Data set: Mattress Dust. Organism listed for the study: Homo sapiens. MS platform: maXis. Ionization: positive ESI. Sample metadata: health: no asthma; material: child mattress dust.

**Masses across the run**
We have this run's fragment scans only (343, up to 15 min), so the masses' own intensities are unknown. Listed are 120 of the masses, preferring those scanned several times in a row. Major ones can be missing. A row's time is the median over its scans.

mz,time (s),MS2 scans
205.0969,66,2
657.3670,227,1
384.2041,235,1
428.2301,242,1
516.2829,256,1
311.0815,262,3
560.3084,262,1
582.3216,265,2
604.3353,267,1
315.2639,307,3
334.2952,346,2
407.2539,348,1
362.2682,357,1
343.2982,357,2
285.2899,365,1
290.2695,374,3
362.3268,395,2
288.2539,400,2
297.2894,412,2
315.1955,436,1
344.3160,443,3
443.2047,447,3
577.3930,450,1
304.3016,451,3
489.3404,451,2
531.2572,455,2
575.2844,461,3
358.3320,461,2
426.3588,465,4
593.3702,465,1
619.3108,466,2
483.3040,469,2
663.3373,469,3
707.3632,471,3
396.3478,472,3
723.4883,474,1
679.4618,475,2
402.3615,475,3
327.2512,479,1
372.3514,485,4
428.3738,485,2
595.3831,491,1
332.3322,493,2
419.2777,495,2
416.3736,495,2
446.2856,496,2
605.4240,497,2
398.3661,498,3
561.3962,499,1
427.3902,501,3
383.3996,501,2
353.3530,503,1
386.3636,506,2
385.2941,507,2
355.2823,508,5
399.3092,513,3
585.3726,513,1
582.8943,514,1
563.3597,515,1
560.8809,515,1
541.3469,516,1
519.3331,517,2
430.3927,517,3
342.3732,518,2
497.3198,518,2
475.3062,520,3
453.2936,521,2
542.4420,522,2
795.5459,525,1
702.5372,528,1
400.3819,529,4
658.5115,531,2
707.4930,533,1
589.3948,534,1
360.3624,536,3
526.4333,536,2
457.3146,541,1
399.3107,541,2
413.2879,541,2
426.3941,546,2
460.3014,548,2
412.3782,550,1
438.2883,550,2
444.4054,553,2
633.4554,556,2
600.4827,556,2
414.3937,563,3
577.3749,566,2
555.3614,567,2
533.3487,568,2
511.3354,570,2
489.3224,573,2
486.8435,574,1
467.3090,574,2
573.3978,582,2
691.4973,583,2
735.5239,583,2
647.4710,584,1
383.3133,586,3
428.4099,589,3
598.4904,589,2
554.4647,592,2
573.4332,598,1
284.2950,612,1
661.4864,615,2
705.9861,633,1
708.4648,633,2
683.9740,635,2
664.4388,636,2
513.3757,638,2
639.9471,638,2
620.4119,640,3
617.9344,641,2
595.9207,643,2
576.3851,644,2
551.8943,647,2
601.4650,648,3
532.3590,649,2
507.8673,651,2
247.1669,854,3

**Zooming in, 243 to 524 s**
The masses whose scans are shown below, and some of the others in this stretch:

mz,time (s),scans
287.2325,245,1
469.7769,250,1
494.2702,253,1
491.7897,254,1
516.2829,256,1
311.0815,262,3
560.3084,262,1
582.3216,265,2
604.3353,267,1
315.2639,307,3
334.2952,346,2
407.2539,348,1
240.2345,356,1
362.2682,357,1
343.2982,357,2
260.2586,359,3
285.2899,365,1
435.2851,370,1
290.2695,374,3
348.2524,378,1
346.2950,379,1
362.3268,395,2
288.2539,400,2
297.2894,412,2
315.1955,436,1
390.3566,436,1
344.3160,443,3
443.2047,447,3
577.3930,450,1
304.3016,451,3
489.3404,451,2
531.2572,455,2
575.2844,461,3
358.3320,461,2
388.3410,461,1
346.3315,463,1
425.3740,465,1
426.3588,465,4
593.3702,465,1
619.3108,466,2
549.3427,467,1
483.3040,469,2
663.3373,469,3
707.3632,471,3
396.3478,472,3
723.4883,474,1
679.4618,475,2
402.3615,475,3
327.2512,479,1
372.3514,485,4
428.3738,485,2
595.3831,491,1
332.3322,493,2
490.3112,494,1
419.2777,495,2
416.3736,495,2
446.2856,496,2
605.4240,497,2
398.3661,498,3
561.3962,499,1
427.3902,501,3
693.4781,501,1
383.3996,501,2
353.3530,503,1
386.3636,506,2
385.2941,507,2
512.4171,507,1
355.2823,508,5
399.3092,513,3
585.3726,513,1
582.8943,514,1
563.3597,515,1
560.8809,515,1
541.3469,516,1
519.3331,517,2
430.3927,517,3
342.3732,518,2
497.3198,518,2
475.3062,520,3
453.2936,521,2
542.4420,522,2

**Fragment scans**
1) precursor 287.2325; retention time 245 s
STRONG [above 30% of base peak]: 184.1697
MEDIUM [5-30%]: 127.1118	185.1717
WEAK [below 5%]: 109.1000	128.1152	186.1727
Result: Likely carboxymethyl-dimethyl-[3-(octanoylamino)propyl]azanium, CCCCCCCC(=O)NCCC[N+](C)(C)CC(=O)[O-] (C15H30N2O3, [M+H]+).
Candidates for C15H30N2O3 [M+H]+, with the chance of each: carboxymethyl-dimethyl-[3-(octanoylamino)propyl]azanium, CCCCCCCC(=O)NCCC[N+](C)(C)CC(=O)[O-] (0.82); not listed (0.18)
Fragment ions: 127.1118 = C8H15O+ from *C(=O)CCCCCCC; 184.1697 = C11H22NO+ from *CCCNC(=O)CCCCCCC

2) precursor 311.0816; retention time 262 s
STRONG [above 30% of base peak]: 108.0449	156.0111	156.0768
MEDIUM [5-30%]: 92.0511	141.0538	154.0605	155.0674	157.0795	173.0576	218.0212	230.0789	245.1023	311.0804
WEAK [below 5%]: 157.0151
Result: Likely Sulfadimethoxine, COc1cc(NS(=O)(=O)c2ccc(N)cc2)nc(OC)n1 (C12H14N4O4S, [M+H]+). Likely class: Benzene and substituted derivatives.
Candidates for C12H14N4O4S [M+H]+, with the chance of each: Sulfadimethoxine, COc1cc(NS(=O)(=O)c2ccc(N)cc2)nc(OC)n1 (0.79); sulphamoprine, COc1cc(OC)nc(NS(=O)(=O)c2ccc(N)cc2)n1 (0.09); Sulfadoxine, COc1ncnc(NS(=O)(=O)c2ccc(N)cc2)c1OC (0.05); not listed (0.07)
Fragment ions: 108.0449 = C6H6NO+; 141.0538 = C7H9O3+; 154.0605 = C6H8N3O2+ from *Nc1cc(OC)nc(OC)n1; 156.0111 = C6H6NO2S+ from *S(=O)(=O)c1ccc(N)cc1; 156.0768 = C6H10N3O2+ from *Nc1cc(OC)nc(OC)n1; 245.1023 = C12H13N4O2+ (loss of H2O2S); 311.0804 = C12H15N4O4S+ precursor

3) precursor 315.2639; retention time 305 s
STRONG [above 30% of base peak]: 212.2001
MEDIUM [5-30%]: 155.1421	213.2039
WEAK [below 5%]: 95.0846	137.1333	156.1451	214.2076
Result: Tentatively 2-[3-(decanoylamino)propyl-dimethylazaniumyl]acetate, CCCCCCCCCC(=O)NCCC[N+](C)(C)CC(=O)[O-] (C17H34N2O3, [M+H]+).
Candidates for C17H34N2O3 [M+H]+, with the chance of each: 2-[3-(decanoylamino)propyl-dimethylazaniumyl]acetate, CCCCCCCCCC(=O)NCCC[N+](C)(C)CC(=O)[O-] (0.54); not listed (0.46)
Fragment ions: 155.1421 = C10H19O+; 212.2001 = C13H26NO+

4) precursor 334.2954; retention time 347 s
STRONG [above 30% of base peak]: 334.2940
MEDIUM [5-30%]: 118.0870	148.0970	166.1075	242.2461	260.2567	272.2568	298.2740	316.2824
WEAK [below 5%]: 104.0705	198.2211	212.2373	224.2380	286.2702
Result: Best ion formula, uncertain: C18H40NO4+.
Candidates for C18H39NO4 [M+H]+, with the chance of each: 3-[2,3-dihydroxypropyl(dodecyl)amino]propane-1,2-diol, CCCCCCCCCCCCN(CC(O)CO)CC(O)CO (0.13); not listed (0.87)
Fragment ions: 104.0705 = C4H10NO2+; 118.0870 = C5H12NO2+; 148.0970 = C6H14NO3+; 166.1075 = C6H16NO4+; 198.2211 = C13H28N+; 212.2373 = C14H30N+; 224.2380 = C15H30N+; 242.2461 = C15H32NO+ (loss of C3H8O3); 260.2567 = C15H34NO2+ (loss of C3H6O2); 272.2568 = C16H34NO2+ (loss of C2H6O2); 298.2740 = C18H36NO2+ (loss of 2 H2O); 316.2824 = C18H38NO3+ (loss of H2O); 334.2940 = C18H40NO4+ precursor

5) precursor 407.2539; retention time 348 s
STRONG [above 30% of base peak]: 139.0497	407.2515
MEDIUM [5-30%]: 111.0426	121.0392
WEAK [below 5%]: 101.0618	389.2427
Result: Best ion formula, uncertain: C22H35N2O5+.
Fragment ions: 111.0426 = C6H7O2+; 121.0392 = C6H5N2O+; 139.0497 = C6H7N2O2+; 389.2427 = C22H33N2O4+ (loss of H2O); 407.2515 = C22H35N2O5+ precursor

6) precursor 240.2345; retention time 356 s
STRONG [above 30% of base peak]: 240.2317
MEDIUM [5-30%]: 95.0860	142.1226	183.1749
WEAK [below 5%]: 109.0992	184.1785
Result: Ion C15H30NO+, likely [M+H]+ of C15H29NO; structure open.
Fragment ions: 95.0860 = C7H11+; 142.1226 = C8H16NO+ (loss of C7H14); 183.1749 = C12H23O+ (loss of C3H7N); 240.2317 = C15H30NO+ precursor

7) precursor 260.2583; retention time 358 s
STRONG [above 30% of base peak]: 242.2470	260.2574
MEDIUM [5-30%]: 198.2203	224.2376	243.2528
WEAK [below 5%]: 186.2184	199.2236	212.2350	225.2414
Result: Ion C15H34NO2+, likely [M+H]+ of C15H33NO2; structure open.
Candidates for C15H33NO2 [M+H]+, with the chance of each: 2-(dodecylamino)propane-1,1-diol, CCCCCCCCCCCCNC(C)C(O)O (0.21); 1-(3-hydroxypropylamino)dodecan-2-ol, CCCCCCCCCCC(O)CNCCCO (0.03); 1-[2-hydroxyethyl(methyl)amino]dodecan-2-ol, CCCCCCCCCCC(O)CN(C)CCO (0.03); not listed (0.73)
Fragment ions: 198.2203 = C13H28N+ (loss of C2H6O2); 212.2350 = C14H30N+ (loss of CH4O2); 224.2376 = C15H30N+ (loss of 2 H2O); 242.2470 = C15H32NO+ (loss of H2O); 260.2574 = C15H34NO2+ precursor

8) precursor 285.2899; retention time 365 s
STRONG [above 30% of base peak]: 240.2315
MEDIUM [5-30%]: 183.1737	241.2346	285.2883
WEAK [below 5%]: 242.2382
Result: [M+H]+ of C17H36N2O; probably N-[3-(Dimethylamino)propyl]dodecanamide, CCCCCCCCCCCC(=O)NCCCN(C)C or a near isomer. Likely class: Fatty Acyls.
Fragment ions: 183.1737 = C12H23O+; 240.2315 = C15H30NO+ (loss of C2H7N); 285.2883 = C17H37N2O+ precursor

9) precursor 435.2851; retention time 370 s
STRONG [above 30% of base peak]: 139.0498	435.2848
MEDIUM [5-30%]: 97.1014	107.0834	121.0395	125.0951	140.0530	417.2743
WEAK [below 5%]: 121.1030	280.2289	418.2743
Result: Ion C24H39N2O5+, likely [M+H]+ of C24H38N2O5; structure open.
Candidates for C24H38N2O5 [M+H]+, with the chance of each: O=C(O)CCCCCCCCCCCCCCCCC(=O)Nc1ncccc1C(=O)O (in silico) (0.11); not listed (0.89)
Fragment ions: 97.1014 = C7H13+; 121.0395 = C6H5N2O+; 121.1030 = C9H13+; 125.0951 = C8H13O+; 139.0498 = C6H7N2O2+; 417.2743 = C24H37N2O4+ (loss of H2O); 435.2848 = C24H39N2O5+ precursor

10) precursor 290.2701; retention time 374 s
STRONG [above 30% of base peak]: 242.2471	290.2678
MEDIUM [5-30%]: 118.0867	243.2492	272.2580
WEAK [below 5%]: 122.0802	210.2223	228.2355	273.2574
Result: Ion C16H36NO3+, likely [M+H]+ of C16H35NO3; structure open. Likely class: Organonitrogen compounds.
Candidates for C16H35NO3 [M+H]+, with the chance of each: N,N-bis(2-hydroxyethyl)dodecan-1-amine oxide, CCCCCCCCCCCC[N+]([O-])(CCO)CCO (0.46); not listed (0.54)
Fragment ions: 118.0867 = C5H12NO2+; 242.2471 = C15H32NO+ (loss of CH4O2); 272.2580 = C16H34NO2+ (loss of H2O); 290.2678 = C16H36NO3+ precursor

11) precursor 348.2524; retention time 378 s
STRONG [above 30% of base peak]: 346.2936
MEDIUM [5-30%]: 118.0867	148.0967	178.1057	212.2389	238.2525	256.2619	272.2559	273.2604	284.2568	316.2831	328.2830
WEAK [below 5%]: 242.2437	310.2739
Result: Composition C19H35NNaO3+; not identified further. This ion alone may not settle the call. Much of the strong signal is not assigned to this ion.

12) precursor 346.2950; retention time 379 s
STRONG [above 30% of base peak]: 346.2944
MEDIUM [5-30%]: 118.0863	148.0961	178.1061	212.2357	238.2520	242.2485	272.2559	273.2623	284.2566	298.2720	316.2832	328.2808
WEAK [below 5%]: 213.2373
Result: Best ion formula, uncertain: C19H40NO4+.
Fragment ions: 118.0863 = C5H12NO2+; 148.0961 = C6H14NO3+; 178.1061 = C7H16NO4+; 212.2357 = C14H30N+; 238.2520 = C16H32N+; 242.2485 = C15H32NO+; 272.2559 = C16H34NO2+ (loss of C3H6O2); 284.2566 = C17H34NO2+ (loss of C2H6O2); 298.2720 = C18H36NO2+ (loss of CH4O2); 316.2832 = C18H38NO3+ (loss of CH2O); 328.2808 = C19H38NO3+ (loss of H2O); 346.2944 = C19H40NO4+ precursor

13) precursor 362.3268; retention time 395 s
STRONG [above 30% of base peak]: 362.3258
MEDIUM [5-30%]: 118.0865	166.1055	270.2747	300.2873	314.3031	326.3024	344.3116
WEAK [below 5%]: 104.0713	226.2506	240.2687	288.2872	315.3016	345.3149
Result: Tentatively 2-[2-[2-[2-(dodecylamino)ethoxy]ethoxy]ethoxy]ethanol, CCCCCCCCCCCCNCCOCCOCCOCCO or a related isomer (C20H43NO4, [M+H]+). This scan alone may not settle the call.
Fragment ions: 104.0713 = C4H10NO2+; 118.0865 = C5H12NO2+; 166.1055 = C6H16NO4+; 226.2506 = C15H32N+; 240.2687 = C16H34N+; 288.2872 = C17H38NO2+ (loss of C3H6O2); 300.2873 = C18H38NO2+ (loss of C2H6O2); 314.3031 = C19H40NO2+ (loss of CH4O2); 326.3024 = C20H40NO2+ (loss of 2 H2O); 344.3116 = C20H42NO3+ (loss of H2O); 362.3258 = C20H44NO4+ precursor

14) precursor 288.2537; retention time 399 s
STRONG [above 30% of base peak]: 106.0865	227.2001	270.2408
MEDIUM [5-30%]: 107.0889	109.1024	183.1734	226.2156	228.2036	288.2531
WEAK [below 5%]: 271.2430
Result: [M+H]+ of C16H33NO3; probably Lauryl diethanolamide, CCCCCCCCCCCC(=O)N(CCO)CCO or a near isomer. Likely class: Fatty Acyls.
Fragment ions: 106.0865 = C4H12NO2+; 109.1024 = C8H13+; 183.1734 = C12H23O+; 226.2156 = C14H28NO+ (loss of C2H6O2); 227.2001 = C14H27O2+ (loss of C2H7NO); 270.2408 = C16H32NO2+ (loss of H2O); 288.2531 = C16H34NO3+ precursor

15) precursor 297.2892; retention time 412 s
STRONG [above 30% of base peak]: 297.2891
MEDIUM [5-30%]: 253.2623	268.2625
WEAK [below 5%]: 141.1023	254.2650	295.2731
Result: Ion C18H37N2O+, likely [M+H]+ of C18H36N2O; structure open.
Candidates for C18H36N2O [M+H]+, with the chance of each: 2-(2-tridecyl-4,5-dihydroimidazol-1-yl)ethanol, CCCCCCCCCCCCCC1=NCCN1CCO (0.46); 2-(5,5-dimethyl-2-undecyl-4H-imidazol-3-yl)ethanol, CCCCCCCCCCCC1=NC(C)(C)CN1CCO (0.03); not listed (0.51)
Fragment ions: 141.1023 = C7H13N2O+; 253.2623 = C16H33N2+ (loss of C2H4O); 268.2625 = C17H34NO+ (loss of CH3N); 297.2891 = C18H37N2O+ precursor

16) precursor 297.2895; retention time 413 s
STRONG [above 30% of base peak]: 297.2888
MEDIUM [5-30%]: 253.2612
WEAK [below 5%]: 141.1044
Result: Composition C18H37N2O+; not identified further. This scan alone may not settle the call.
Fragment ions: 253.2612 = C16H33N2+ (loss of C2H4O); 297.2888 = C18H37N2O+ precursor

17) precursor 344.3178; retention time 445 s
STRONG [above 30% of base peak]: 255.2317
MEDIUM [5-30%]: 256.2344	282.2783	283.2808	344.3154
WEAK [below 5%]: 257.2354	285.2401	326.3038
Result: Best ion formula, uncertain: C20H42NO3+.
Fragment ions: 255.2317 = C16H31O2+ (loss of C4H11NO); 282.2783 = C18H36NO+ (loss of C2H6O2); 344.3154 = C20H42NO3+ precursor

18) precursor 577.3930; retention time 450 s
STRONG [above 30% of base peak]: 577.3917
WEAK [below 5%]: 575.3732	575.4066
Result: Best ion formula, uncertain: C28H58NaO10+. This ion alone may not settle the call.

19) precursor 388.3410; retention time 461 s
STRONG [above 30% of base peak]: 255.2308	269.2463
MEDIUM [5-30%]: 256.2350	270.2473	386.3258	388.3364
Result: Composition C22H46NO4+; not identified further. Likely class: Fatty Acyls.
Fragment ions: 255.2308 = C16H31O2+; 269.2463 = C17H33O2+

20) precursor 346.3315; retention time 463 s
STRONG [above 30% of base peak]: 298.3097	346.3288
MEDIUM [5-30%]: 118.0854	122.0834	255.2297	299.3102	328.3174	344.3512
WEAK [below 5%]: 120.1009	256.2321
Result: Composition C20H44NO3+; not identified further. Likely class: Organonitrogen compounds.
Candidates for C20H44NO3 [M]+, with the chance of each: CCCCCCCCCCCCCCCC[N+](O)(CCO)CCO (in silico) (0.18); not listed (0.82)
Fragment ions: 118.0854 = C5H12NO2+; 298.3097 = C19H40NO+ (loss of CH4O2); 328.3174 = C20H42NO2+ (loss of H2O); 346.3288 = C20H44NO3+ precursor

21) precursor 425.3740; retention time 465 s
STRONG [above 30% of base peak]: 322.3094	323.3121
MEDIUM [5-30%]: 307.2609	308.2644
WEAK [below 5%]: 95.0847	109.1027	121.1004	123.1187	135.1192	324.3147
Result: Tentatively CCCCCCCCC=CCCCCCCCC(=O)NCCC[N+](C)(C)CC(=O)[O-] or a related isomer (C25H48N2O3, [M+H]+).
Fragment ions: 307.2609 = C20H35O2+; 322.3094 = C21H40NO+

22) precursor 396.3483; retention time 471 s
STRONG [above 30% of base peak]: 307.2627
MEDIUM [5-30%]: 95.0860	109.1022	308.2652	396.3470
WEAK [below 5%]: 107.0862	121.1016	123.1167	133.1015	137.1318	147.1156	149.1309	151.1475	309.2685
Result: Best ion formula, uncertain: C24H46NO3+.
Candidates for C24H46NO3 [M]+, with the chance of each: CCCCCC=CCC=CCCCCCCCC(=O)OCC[N+](C)(C)CCO (in silico) (0.16); not listed (0.84)
Fragment ions: 95.0860 = C7H11+; 109.1022 = C8H13+; 307.2627 = C20H35O2+ (loss of C4H11NO); 396.3470 = C24H46NO3+ precursor

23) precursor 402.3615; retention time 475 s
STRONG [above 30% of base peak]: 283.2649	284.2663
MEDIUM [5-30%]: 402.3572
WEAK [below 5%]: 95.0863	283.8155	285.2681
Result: Best ion formula, uncertain: C23H48NO4+.
Candidates for C23H48NO4 [M]+, with the chance of each: 2-hexadecanoyloxyethyl-bis(2-hydroxyethyl)-methylazanium, CCCCCCCCCCCCCCCC(=O)OCC[N+](C)(CCO)CCO (0.47); not listed (0.53)
Fragment ions: 283.2649 = C18H35O2+; 402.3572 = C23H48NO4+ precursor

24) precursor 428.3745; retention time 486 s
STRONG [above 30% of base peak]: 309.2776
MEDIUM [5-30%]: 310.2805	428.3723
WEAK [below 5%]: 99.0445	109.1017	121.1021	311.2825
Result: Tentatively CCCCCCCCC=CCCCCCCCC(=O)OCC[N+](C)(CCO)CCO or a related isomer (C25H50NO4, [M]+).
Fragment ions: 309.2776 = C20H37O2+; 428.3723 = C25H50NO4+ precursor

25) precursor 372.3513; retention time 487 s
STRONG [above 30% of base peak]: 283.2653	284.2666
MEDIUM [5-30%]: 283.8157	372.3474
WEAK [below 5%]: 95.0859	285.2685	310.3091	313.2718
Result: Tentatively 2-hexadecanoyloxyethyl-(2-hydroxyethyl)-dimethylazanium, CCCCCCCCCCCCCCCC(=O)OCC[N+](C)(C)CCO or a related isomer (C22H46NO3, [M]+). Likely class: Organonitrogen compounds.
Fragment ions: 283.2653 = C18H35O2+ (loss of C4H11NO); 372.3474 = C22H46NO3+ precursor

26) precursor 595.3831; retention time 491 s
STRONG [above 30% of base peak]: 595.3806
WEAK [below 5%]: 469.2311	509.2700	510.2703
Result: Best ion formula, uncertain: C33H55O9+. This scan alone may not settle the call.
Candidates for C33H54O9 [M+H]+, with the chance of each: CC(C)CCC(O)C(C)C1C(OC2OC(CO)C(O)C(O)C2O)CC2C3CC=C4CC(O)CCC4(C)C3CC(=O)C21C (0.11); not listed (0.89)
Fragment ions: 509.2700 = C27H41O9+ (loss of C6H14); 595.3806 = C33H55O9+ precursor

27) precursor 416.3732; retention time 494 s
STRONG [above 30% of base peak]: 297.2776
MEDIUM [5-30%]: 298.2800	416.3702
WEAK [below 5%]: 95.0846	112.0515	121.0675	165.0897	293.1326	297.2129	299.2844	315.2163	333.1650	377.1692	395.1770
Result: Best ion formula, uncertain: C24H50NO4+.
Candidates for C24H50NO4 [M]+, with the chance of each: CCCCCCCCCCCCCCCCC(=O)OCC[N+](C)(CCO)CCO (in silico) (0.11); not listed (0.89)
Fragment ions: 297.2776 = C19H37O2+; 416.3702 = C24H50NO4+ precursor

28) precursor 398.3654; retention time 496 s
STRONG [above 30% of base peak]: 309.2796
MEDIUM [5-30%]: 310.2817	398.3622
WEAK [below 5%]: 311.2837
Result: Tentatively CCCCCCCCC=CCCCCCCCC(=O)OCC[N+](C)(C)CCO or a related isomer (C24H48NO3, [M]+). Likely class: Fatty Acyls.
Fragment ions: 309.2796 = C20H37O2+ (loss of C4H11NO); 398.3622 = C24H48NO3+ precursor

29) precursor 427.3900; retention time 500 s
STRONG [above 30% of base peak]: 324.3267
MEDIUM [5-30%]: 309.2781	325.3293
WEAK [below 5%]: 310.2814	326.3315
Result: Tentatively carboxymethyl-dimethyl-[3-(octadecanoylamino)propyl]azanium, CCCCCCCCCCCCCCCCCC(=O)NCCC[N+](C)(C)CC(=O)[O-] or a related isomer (C25H50N2O3, [M+H]+).
Fragment ions: 309.2781 = C20H37O2+; 324.3267 = C21H42NO+

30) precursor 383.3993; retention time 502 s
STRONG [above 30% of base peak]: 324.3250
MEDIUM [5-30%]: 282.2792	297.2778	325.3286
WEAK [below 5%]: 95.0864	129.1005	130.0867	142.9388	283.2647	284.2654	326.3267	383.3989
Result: Tentatively trimethyl-[3-(octadecanoylamino)propyl]azanium, CCCCCCCCCCCCCCCCCC(=O)NCCC[N+](C)(C)C or a related isomer (C24H51N2O, [M]+). Likely class: Fatty Acyls.
Candidates for C24H51N2O [M]+, with the chance of each: trimethyl-[3-(octadecanoylamino)propyl]azanium, CCCCCCCCCCCCCCCCCC(=O)NCCC[N+](C)(C)C (0.42); trimethyl-[2-[methyl(octadecanoyl)amino]ethyl]azanium, CCCCCCCCCCCCCCCCCC(=O)N(C)CC[N+](C)(C)C (0.04); not listed (0.54)
Fragment ions: 282.2792 = C18H36NO+; 324.3250 = C21H42NO+ (loss of C3H9N); 383.3989 = C24H51N2O+ precursor

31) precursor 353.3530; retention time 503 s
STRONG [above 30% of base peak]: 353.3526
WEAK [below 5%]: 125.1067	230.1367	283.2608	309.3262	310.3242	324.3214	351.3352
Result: Composition C22H45N2O+; not identified further. This scan alone may not settle the call.

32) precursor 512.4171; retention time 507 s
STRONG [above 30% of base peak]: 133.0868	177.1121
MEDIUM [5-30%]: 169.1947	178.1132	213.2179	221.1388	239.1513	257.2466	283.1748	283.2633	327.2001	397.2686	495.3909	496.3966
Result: Tentatively Dodecylheptaglycol, CCCCCCCCCCCCOCCOCCOCCOCCOCCOCCOCCO or a related isomer (C26H54O8, [M+NH4]+). Likely class: Organooxygen compounds.
Fragment ions: 133.0868 = C6H13O3+; 169.1947 = C12H25+; 177.1121 = C8H17O4+; 221.1388 = C10H21O5+; 257.2466 = C16H33O2+; 283.1748 = C12H27O7+; 327.2001 = C14H31O8+; 495.3909 = C26H55O8+ (loss of NH3)

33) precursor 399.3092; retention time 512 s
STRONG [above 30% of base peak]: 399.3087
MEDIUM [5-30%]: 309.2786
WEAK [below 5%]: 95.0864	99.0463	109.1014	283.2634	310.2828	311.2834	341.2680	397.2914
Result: Candidate ion formulas, none certain: C23H43O5+ 0.74. Top candidate: [M+H]+ of C23H42O5. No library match.

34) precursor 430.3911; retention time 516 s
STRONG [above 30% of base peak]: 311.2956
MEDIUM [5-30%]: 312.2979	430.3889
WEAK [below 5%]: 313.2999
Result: Tentatively bis(2-hydroxyethyl)-methyl-(2-octadecanoyloxyethyl)azanium, CCCCCCCCCCCCCCCCCC(=O)OCC[N+](C)(CCO)CCO or a related isomer (C25H52NO4, [M]+).
Fragment ions: 311.2956 = C20H39O2+; 430.3889 = C25H52NO4+ precursor

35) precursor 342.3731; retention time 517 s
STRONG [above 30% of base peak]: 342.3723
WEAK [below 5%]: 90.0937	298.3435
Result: Composition C22H48NO+; not identified further. Likely class: Organonitrogen compounds.
Candidates for C22H48NO [M]+, with the chance of each: 2-hydroxyethyl-dimethyl-octadecylazanium, CCCCCCCCCCCCCCCCCC[N+](C)(C)CCO (0.22); 1-hydroxyethyl-dimethyl-octadecylazanium, CCCCCCCCCCCCCCCCCC[N+](C)(C)C(C)O (0.05); not listed (0.73)
Fragment ions: 298.3435 = C20H44N+ (loss of C2H4O); 342.3723 = C22H48NO+ precursor

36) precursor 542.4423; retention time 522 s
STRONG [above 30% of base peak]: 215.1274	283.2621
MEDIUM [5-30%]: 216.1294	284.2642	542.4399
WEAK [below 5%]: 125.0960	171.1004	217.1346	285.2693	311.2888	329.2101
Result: Best ion formula, uncertain: C31H60NO6+.
Candidates for C31H60NO6 [M]+, with the chance of each: CCCCCCCCCCCCCCCC(=O)OCC[N+](C)(C)CCOC(=O)CCCCCCCC(=O)O (in silico) (0.15); not listed (0.85)
Fragment ions: 215.1274 = C11H19O4+; 283.2621 = C18H35O2+; 542.4399 = C31H60NO6+ precursor

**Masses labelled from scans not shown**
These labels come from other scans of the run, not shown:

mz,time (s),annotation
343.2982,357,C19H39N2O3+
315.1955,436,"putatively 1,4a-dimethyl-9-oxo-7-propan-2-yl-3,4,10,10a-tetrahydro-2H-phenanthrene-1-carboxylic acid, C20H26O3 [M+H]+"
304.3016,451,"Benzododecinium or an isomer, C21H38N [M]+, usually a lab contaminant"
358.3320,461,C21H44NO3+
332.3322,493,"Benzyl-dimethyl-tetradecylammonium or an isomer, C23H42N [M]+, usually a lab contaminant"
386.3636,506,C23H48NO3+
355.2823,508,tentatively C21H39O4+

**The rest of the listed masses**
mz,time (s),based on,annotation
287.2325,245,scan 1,"likely carboxymethyl-dimethyl-[3-(octanoylamino)propyl]azanium, C15H30N2O3 [M+H]+, usually a lab contaminant"
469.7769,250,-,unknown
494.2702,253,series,"probably a PEG-type polymer or detergent, one of a series with steps of C2H4O"
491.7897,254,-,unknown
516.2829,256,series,"probably a PEG-type polymer or detergent, one of a series with steps of C2H4O"
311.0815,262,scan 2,"likely Sulfadimethoxine, C12H14N4O4S [M+H]+, often an added standard"
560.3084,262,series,"probably a PEG-type polymer or detergent, one of a series with steps of C2H4O"
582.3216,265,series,"probably a PEG-type polymer or detergent, one of a series with steps of C2H4O"
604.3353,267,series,"probably a PEG-type polymer or detergent, one of a series with steps of C2H4O"
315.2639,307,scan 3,"tentatively 2-[3-(decanoylamino)propyl-dimethylazaniumyl]acetate, C17H34N2O3 [M+H]+, usually a lab contaminant"
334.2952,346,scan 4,tentatively C18H40NO4+
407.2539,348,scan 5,tentatively C22H35N2O5+
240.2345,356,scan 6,probably C15H29NO [M+H]+
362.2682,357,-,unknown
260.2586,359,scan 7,probably C15H33NO2 [M+H]+
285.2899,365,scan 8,"likely N-[3-(Dimethylamino)propyl]dodecanamide or an isomer, C17H36N2O [M+H]+, usually a lab contaminant"
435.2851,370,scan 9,probably C24H38N2O5 [M+H]+
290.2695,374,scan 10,probably C16H35NO3 [M+H]+
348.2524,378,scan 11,probably C19H35NNaO3+ (the spectrum may be mixed)
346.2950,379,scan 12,tentatively C19H40NO4+
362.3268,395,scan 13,"tentatively 2-[2-[2-[2-(dodecylamino)ethoxy]ethoxy]ethoxy]ethanol or an isomer, C20H43NO4 [M+H]+, usually a lab contaminant"
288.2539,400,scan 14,"likely Lauryl diethanolamide or an isomer, C16H33NO3 [M+H]+, usually a lab contaminant"
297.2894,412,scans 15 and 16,probably C18H36N2O [M+H]+
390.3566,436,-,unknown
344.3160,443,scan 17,tentatively C20H42NO3+
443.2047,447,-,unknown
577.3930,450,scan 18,tentatively C28H58NaO10+
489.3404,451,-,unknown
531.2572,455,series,"probably a PEG-type polymer or detergent, one of a series with steps of C2H4O"
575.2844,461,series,"probably a PEG-type polymer or detergent, one of a series with steps of C2H4O"
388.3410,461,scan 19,C22H46NO4+
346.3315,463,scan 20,C20H44NO3+
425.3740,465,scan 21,"tentatively CCCCCCCCC=CCCCCCCCC(=O)NCCC[N+](C)(C)CC(=O)[O-] or an isomer, C25H48N2O3 [M+H]+, usually a lab contaminant"
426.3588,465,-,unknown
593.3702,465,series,"probably a PEG-type polymer or detergent, one of a series with steps of C2H4O"
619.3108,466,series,"probably a PEG-type polymer or detergent, one of a series with steps of C2H4O"
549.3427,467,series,"probably a PEG-type polymer or detergent, one of a series with steps of C2H4O"
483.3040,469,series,"probably a PEG-type polymer or detergent, one of a series with steps of C2H4O"
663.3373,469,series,"probably a PEG-type polymer or detergent, one of a series with steps of C2H4O"
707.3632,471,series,"probably a PEG-type polymer or detergent, one of a series with steps of C2H4O"
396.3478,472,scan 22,tentatively C24H46NO3+
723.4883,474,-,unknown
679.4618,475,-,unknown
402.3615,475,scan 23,tentatively C23H48NO4+
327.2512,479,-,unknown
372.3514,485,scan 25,"tentatively 2-hexadecanoyloxyethyl-(2-hydroxyethyl)-dimethylazanium or an isomer, C22H46NO3 [M]+"
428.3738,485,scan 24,"tentatively CCCCCCCCC=CCCCCCCCC(=O)OCC[N+](C)(CCO)CCO or an isomer, C25H50NO4 [M]+, usually a lab contaminant"
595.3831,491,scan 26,tentatively C33H55O9+
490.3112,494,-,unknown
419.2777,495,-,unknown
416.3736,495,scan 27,tentatively C24H50NO4+
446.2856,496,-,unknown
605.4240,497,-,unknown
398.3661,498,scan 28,"tentatively CCCCCCCCC=CCCCCCCCC(=O)OCC[N+](C)(C)CCO or an isomer, C24H48NO3 [M]+, usually a lab contaminant"
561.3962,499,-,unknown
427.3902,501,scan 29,"tentatively carboxymethyl-dimethyl-[3-(octadecanoylamino)propyl]azanium or an isomer, C25H50N2O3 [M+H]+, usually a lab contaminant"
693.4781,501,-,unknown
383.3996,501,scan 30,"tentatively trimethyl-[3-(octadecanoylamino)propyl]azanium or an isomer, C24H51N2O [M]+"
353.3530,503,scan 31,probably C22H45N2O+
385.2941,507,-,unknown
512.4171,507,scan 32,"tentatively Dodecylheptaglycol or an isomer, C26H54O8 [M+NH4]+, usually a lab contaminant"
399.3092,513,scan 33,unknown
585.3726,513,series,"probably a PEG-type polymer or detergent, one of a series with steps of C2H4O"
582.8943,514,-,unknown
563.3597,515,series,"probably a PEG-type polymer or detergent, one of a series with steps of C2H4O"
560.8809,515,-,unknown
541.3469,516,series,"probably a PEG-type polymer or detergent, one of a series with steps of C2H4O"
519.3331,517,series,"probably a PEG-type polymer or detergent, one of a series with steps of C2H4O"
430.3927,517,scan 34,"tentatively bis(2-hydroxyethyl)-methyl-(2-octadecanoyloxyethyl)azanium or an isomer, C25H52NO4 [M]+, usually a lab contaminant"
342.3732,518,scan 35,C22H48NO+
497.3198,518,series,"probably a PEG-type polymer or detergent, one of a series with steps of C2H4O"
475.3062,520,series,"probably a PEG-type polymer or detergent, one of a series with steps of C2H4O"
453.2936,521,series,"probably a PEG-type polymer or detergent, one of a series with steps of C2H4O"
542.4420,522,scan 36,tentatively C31H60NO6+